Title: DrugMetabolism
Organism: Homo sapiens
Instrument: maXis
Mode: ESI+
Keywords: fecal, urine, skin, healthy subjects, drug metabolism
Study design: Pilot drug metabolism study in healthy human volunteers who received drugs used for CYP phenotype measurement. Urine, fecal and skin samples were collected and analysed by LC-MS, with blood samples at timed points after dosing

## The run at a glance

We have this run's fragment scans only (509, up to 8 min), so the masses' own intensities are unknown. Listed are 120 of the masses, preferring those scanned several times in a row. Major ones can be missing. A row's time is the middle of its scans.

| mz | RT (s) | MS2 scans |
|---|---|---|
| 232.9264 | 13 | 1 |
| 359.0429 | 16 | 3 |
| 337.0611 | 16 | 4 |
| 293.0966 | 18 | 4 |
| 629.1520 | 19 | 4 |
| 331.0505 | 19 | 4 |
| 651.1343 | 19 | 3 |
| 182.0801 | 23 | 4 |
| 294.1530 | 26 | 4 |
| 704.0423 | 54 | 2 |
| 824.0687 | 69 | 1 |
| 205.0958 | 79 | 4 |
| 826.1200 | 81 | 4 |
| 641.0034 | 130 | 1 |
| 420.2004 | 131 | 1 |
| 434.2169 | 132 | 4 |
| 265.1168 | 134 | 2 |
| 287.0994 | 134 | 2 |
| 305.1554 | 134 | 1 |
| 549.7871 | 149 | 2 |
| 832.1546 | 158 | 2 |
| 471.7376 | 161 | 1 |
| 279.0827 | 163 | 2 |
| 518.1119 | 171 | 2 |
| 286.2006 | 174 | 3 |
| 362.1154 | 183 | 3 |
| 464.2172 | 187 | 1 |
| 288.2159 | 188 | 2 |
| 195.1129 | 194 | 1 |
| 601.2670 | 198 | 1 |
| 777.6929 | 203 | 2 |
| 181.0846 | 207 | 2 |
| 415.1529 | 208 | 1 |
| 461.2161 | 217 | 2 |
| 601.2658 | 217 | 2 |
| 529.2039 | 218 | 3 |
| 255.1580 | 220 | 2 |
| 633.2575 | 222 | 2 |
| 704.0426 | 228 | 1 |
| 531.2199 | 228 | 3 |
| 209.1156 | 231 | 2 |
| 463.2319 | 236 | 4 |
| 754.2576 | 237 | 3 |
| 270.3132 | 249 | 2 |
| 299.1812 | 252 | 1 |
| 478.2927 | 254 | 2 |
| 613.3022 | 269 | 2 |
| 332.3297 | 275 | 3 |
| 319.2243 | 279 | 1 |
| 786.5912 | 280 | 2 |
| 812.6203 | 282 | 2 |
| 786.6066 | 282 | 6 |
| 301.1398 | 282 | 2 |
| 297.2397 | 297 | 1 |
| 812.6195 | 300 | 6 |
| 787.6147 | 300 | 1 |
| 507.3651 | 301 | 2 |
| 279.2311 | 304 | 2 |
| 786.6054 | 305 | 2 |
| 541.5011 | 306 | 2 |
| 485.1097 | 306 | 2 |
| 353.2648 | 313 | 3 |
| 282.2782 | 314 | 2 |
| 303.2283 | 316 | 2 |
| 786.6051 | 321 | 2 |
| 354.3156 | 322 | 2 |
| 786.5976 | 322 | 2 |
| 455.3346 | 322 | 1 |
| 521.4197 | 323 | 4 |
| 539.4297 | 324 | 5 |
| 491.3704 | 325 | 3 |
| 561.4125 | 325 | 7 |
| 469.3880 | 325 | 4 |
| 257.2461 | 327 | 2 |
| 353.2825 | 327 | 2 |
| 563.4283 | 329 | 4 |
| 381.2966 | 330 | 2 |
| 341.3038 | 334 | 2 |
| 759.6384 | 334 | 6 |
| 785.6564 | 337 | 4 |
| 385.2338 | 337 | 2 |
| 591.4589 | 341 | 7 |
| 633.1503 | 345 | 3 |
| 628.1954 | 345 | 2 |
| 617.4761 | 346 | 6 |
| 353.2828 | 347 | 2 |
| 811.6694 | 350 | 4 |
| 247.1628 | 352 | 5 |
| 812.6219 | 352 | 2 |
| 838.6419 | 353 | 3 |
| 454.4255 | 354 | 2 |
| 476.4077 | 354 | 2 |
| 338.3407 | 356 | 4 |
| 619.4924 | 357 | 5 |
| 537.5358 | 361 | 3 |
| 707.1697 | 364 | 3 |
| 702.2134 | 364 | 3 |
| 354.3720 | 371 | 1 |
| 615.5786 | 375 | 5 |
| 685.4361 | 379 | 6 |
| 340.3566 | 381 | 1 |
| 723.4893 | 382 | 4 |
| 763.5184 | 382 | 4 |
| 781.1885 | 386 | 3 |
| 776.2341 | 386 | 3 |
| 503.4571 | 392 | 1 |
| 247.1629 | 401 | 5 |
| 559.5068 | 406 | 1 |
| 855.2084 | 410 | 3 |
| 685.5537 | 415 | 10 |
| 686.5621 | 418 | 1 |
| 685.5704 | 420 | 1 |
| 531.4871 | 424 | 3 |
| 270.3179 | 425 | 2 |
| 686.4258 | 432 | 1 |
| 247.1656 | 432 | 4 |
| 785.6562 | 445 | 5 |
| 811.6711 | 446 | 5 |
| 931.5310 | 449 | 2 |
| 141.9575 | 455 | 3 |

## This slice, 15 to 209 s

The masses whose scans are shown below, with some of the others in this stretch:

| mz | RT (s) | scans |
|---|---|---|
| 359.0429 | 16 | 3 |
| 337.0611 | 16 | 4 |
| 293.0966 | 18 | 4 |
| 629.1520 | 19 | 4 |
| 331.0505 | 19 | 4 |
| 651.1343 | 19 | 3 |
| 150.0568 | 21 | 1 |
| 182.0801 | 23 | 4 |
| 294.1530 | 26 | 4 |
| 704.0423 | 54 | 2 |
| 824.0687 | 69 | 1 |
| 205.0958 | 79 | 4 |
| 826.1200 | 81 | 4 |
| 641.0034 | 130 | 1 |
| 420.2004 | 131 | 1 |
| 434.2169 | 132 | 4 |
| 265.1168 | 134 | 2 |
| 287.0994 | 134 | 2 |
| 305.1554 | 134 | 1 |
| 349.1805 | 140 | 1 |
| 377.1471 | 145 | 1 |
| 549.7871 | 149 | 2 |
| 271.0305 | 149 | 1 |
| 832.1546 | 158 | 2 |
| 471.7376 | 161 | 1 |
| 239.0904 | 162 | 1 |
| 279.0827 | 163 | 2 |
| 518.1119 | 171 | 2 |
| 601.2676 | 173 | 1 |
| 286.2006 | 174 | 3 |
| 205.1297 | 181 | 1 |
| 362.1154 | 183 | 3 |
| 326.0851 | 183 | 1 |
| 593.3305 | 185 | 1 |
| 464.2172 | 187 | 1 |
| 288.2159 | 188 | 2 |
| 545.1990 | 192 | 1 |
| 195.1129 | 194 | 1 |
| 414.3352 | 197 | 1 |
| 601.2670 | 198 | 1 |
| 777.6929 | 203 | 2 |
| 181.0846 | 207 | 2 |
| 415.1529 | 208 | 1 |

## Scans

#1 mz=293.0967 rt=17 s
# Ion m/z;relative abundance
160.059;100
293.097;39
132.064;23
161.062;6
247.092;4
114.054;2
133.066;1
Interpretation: C10H16N2O8, seen as [M+H]+; assigned to EDTA, O=C(O)CN(CCN(CC(=O)O)CC(=O)O)CC(=O)O. Confidence 0.94. Likely class: Carboxylic acids and derivatives.
Fragment ions:
- 132.064 C5H10NO3+
- 160.059 C6H10NO4+ from *CCN(CC(=O)O)CC(=O)O
- 247.092 C9H15N2O6+
- 293.097 C10H17N2O8+ (precursor)
Possible structures for C10H16N2O8 [M+H]+ (probability):
- EDTA, O=C(O)CN(CCN(CC(=O)O)CC(=O)O)CC(=O)O (0.94)
- none of these (0.06)

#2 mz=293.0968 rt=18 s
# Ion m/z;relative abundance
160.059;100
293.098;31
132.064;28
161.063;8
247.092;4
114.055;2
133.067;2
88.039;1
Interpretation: Neutral formula C10H16N2O8 ([M+H]+); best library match EDTA, SMILES O=C(O)CN(CCN(CC(=O)O)CC(=O)O)CC(=O)O.
Fragment ions:
- 88.039 C3H6NO2+
- 114.055 C5H8NO2+
- 132.064 C5H10NO3+
- 160.059 C6H10NO4+ from *CCN(CC(=O)O)CC(=O)O
- 247.092 C9H15N2O6+
- 293.098 C10H17N2O8+ (precursor)

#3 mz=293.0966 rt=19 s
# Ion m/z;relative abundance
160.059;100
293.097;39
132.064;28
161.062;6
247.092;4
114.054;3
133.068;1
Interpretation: C10H16N2O8, seen as [M+H]+; assigned to EDTA, O=C(O)CN(CCN(CC(=O)O)CC(=O)O)CC(=O)O. Confidence 0.94. Likely class: Carboxylic acids and derivatives.
Fragment ions:
- 132.064 C5H10NO3+
- 160.059 C6H10NO4+ from *CCN(CC(=O)O)CC(=O)O
- 293.097 C10H17N2O8+ (precursor)
Possible structures for C10H16N2O8 [M+H]+ (probability):
- EDTA, O=C(O)CN(CCN(CC(=O)O)CC(=O)O)CC(=O)O (0.94)
- none of these (0.06)

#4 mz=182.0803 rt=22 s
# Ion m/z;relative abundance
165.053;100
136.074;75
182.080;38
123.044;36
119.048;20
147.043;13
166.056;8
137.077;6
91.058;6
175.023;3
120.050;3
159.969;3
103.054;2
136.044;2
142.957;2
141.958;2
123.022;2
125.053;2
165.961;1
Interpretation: Neutral formula C9H11NO3 ([M+H]+); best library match Tyrosine, SMILES NC(Cc1ccc(O)cc1)C(=O)O. Class: Organic acids and derivatives > Carboxylic acids and derivatives.
Fragment ions:
- 119.048 C8H7O+
- 123.044 C7H7O2+
- 136.074 C8H10NO+
- 147.043 C9H7O2+
- 165.053 C9H9O3+
- 182.080 C9H12NO3+ (precursor)

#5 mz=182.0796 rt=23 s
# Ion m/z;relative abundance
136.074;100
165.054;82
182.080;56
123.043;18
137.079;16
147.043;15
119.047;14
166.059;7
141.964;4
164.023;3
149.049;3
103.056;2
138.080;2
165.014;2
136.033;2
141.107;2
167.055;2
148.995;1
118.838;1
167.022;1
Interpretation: C9H11NO3, seen as [M+H]+. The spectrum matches Tyrosine, c1cc(O)ccc1CC(N)C(=O)O (MSI level 2).
Fragment ions:
- 119.047 C8H7O+
- 123.043 C7H7O2+
- 136.074 C8H10NO+
- 147.043 C9H7O2+
- 165.054 C9H9O3+
- 182.080 C9H12NO3+ (precursor)

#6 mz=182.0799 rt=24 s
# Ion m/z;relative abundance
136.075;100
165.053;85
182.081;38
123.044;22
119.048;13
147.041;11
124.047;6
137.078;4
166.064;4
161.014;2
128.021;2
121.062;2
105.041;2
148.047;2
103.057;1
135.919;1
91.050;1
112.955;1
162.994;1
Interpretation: [M+H]+ of Tyrosine (C9H11NO3); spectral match. NC(Cc1ccc(O)cc1)C(=O)O.
Fragment ions:
- 119.048 C8H7O+
- 123.044 C7H7O2+
- 136.075 C8H10NO+
- 165.053 C9H9O3+
- 182.081 C9H12NO3+ (precursor)

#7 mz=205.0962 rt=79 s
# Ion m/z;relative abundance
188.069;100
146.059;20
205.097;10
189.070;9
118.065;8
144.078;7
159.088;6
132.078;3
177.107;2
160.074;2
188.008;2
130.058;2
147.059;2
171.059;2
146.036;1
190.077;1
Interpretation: Neutral formula C11H12N2O2 ([M+H]+); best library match Tryptophan, SMILES NC(Cc1c[nH]c2ccccc12)C(=O)O. The spectrum does not separate it from O=C(O)CNCc1c[nH]c2ccccc12. Class: Indoles and derivatives.
Fragment ions:
- 118.065 C8H8N+
- 146.059 C9H8NO+
- 188.069 C11H10NO2+
- 205.097 C11H13N2O2+ (precursor)

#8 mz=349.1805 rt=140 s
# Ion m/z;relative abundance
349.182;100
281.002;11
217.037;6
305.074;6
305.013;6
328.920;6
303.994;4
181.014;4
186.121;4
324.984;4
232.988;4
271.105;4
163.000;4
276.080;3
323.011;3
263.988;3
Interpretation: Ion formula probably C14H30NaO8+. This ion alone may not settle the call.

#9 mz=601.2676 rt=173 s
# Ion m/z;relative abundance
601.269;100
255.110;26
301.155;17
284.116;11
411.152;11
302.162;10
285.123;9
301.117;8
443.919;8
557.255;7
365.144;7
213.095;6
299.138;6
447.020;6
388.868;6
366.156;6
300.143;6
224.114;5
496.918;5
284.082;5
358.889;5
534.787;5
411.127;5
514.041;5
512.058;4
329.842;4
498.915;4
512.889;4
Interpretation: Ion formula probably C33H37N4O7+. This scan alone may not settle the call. Confidence 0.75.
Fragment ions:
- 224.114 C8H18NO6+
- 255.110 C15H15N2O2+
- 284.082 C18H10N3O+
- 284.116 C19H14N3+
- 299.138 C17H19N2O3+
- 300.143 C14H22NO6+
- 301.117 C16H17N2O4+
- 365.144 C16H21N4O6+
- 411.127 C20H19N4O6+
- 411.152 C22H23N2O6+
- 601.269 C33H37N4O7+ (precursor)

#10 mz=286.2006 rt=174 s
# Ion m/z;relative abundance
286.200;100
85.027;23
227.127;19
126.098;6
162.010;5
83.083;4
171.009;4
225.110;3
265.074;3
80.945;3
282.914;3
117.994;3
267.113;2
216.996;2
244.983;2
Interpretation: Ion formula probably C15H28NO4+. Confidence 0.79. Likely class: Fatty Acyls.
Fragment ions:
- 85.027 C4H5O2+
- 227.127 C12H19O4+
- 286.200 C15H28NO4+ (precursor)

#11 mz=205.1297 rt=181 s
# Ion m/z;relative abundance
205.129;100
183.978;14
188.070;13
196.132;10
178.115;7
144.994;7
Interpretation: Composition C10H18N2NaO+; not identified further. This scan alone may not settle the call.

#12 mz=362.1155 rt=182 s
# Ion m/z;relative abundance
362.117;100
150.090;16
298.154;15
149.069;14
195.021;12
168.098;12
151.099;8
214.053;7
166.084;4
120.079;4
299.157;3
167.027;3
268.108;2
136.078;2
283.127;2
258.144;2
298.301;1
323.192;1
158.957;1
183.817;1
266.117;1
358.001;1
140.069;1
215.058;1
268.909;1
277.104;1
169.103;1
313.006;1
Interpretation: C17H19N3O4S, seen as [M+H]+; assigned to Omeprazole sulfone, COc1ccc2nc(S(=O)(=O)Cc3ncc(C)c(OC)c3C)[nH]c2c1. Confidence 0.93. Likely class: Benzimidazoles.
Fragment ions:
- 120.079 C8H10N+
- 136.078 C5H14NOS+
- 140.069 C7H10NO2+
- 149.069 C8H9N2O+ from *c1nc2ccc(OC)cc2[nH]1
- 150.090 C9H12NO+ from *Cc1ncc(C)c(OC)c1C
- 166.084 C9H12NO2+
- 167.027 C7H7N2OS+
- 214.053 C9H12NO3S+ from *S(=O)(=O)Cc1ncc(C)c(OC)c1C
- 298.154 C17H20N3O2+
- 362.117 C17H20N3O4S+ (precursor)
Possible structures for C17H19N3O4S [M+H]+ (probability):
- Omeprazole sulfone, COc1ccc2nc(S(=O)(=O)Cc3ncc(C)c(OC)c3C)[nH]c2c1 (0.93)
- none of these (0.07)

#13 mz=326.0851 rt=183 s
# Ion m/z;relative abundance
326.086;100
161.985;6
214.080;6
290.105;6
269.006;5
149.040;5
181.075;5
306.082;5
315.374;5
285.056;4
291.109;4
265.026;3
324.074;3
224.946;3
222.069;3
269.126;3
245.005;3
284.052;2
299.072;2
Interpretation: Composition C18H14ClFN3+; not identified further.

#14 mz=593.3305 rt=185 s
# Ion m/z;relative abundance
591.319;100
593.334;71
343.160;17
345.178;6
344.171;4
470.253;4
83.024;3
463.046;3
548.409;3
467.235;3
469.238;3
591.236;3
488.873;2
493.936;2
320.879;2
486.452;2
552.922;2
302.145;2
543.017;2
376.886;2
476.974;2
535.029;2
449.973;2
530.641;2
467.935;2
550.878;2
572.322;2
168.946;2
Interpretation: Composition C33H45N4O6+; not identified further. This scan alone may not settle the call.

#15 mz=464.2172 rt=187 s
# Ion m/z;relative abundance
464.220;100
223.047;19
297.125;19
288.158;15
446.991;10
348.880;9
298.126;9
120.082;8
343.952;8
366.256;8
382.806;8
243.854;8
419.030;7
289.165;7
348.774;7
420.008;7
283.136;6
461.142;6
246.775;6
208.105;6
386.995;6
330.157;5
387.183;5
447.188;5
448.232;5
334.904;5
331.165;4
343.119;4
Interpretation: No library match. Ranked ion formulas (unconfirmed): C23H34N3O5S+, score 0.08. Neutral losses: NH3 to 447.188.

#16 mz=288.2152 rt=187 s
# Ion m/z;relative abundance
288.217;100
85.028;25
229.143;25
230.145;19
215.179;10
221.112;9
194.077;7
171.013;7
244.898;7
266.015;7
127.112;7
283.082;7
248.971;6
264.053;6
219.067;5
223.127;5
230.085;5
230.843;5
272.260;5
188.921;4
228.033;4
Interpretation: Composition C15H30NO4+; not identified further.

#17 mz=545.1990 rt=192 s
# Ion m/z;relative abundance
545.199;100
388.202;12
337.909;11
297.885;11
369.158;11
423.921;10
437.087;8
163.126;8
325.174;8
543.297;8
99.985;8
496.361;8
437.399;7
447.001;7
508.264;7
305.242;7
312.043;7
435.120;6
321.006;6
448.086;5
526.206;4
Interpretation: Ion formula probably C26H34NaO11+. This scan alone may not settle the call.

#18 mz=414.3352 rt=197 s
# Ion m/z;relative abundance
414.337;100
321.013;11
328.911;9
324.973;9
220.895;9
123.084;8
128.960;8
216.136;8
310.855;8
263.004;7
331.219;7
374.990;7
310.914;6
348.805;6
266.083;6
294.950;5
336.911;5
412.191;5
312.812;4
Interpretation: Ion formula probably C27H44NO2+. This ion alone may not settle the call.

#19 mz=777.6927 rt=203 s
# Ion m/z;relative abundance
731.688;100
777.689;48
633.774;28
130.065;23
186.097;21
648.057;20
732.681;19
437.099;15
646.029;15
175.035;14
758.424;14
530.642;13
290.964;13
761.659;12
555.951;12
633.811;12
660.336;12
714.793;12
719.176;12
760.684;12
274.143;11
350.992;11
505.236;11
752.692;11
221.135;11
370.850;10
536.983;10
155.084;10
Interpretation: Ion formula probably C47H94NaO6+. This scan alone may not settle the call.

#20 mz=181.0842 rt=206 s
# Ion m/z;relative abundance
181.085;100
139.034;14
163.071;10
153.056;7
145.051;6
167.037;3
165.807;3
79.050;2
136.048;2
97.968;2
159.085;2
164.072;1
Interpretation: Composition C10H13O3+; not identified further. This scan alone may not settle the call.

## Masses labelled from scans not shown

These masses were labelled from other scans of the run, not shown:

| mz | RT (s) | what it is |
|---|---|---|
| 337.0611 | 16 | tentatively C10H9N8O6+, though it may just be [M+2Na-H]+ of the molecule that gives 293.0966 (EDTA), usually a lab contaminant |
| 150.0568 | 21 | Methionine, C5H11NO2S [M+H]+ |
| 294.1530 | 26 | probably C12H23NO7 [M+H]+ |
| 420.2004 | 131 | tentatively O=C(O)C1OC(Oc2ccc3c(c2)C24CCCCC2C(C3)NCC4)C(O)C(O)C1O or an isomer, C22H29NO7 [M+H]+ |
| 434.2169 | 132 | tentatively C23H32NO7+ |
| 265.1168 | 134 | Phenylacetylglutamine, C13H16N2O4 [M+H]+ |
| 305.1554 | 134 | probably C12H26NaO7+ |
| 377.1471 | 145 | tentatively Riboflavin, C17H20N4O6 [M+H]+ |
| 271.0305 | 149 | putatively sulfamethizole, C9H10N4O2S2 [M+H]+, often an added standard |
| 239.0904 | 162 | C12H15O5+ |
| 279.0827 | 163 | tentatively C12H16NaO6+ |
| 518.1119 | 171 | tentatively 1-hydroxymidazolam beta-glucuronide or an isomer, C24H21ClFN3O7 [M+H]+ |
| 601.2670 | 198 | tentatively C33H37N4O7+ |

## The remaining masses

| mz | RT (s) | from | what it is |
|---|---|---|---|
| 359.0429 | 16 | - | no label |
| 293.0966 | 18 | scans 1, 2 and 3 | EDTA, C10H16N2O8 [M+H]+, usually a lab contaminant |
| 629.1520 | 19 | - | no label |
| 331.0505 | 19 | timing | probably [M+K]+ of the molecule that gives 293.0966 (EDTA), usually a lab contaminant |
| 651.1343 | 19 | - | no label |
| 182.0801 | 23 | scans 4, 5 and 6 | putatively Tyrosine, C9H11NO3 [M+H]+ |
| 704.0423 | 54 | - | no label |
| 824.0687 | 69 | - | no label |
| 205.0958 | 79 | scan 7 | putatively Tryptophan or an isomer, C11H12N2O2 [M+H]+ |
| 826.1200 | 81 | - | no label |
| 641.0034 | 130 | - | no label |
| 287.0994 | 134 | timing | probably [M+Na]+ of the molecule that gives 265.1168 (Phenylacetylglutamine) |
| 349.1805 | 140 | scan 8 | tentatively C14H30NaO8+ |
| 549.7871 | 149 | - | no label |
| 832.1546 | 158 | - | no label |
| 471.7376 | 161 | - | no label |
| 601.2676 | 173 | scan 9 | tentatively C33H37N4O7+ |
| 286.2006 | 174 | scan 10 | tentatively C15H28NO4+ |
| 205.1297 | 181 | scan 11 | probably C10H18N2NaO+ |
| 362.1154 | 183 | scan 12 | Omeprazole sulfone, C17H19N3O4S [M+H]+ |
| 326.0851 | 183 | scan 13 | probably C18H14ClFN3+ |
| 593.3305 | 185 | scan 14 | probably C33H45N4O6+ |
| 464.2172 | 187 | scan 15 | no label |
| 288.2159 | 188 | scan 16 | probably C15H30NO4+ |
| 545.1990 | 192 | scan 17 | tentatively C26H34NaO11+ |
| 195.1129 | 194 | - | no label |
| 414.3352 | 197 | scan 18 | tentatively C27H44NO2+ |
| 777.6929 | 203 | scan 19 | tentatively C47H94NaO6+ |
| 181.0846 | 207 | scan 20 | probably C10H13O3+ |
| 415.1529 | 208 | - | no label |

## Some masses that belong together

- At 18 s, 2 masses probably come from one molecule, EDTA (C10H16N2O8), usually a lab contaminant: 293.0966 [M+H]+ and 331.0505 [M+K]+.
- At 134 s, 2 masses probably come from one molecule, Phenylacetylglutamine (C13H16N2O4): 265.1168 [M+H]+ and 287.0994 [M+Na]+.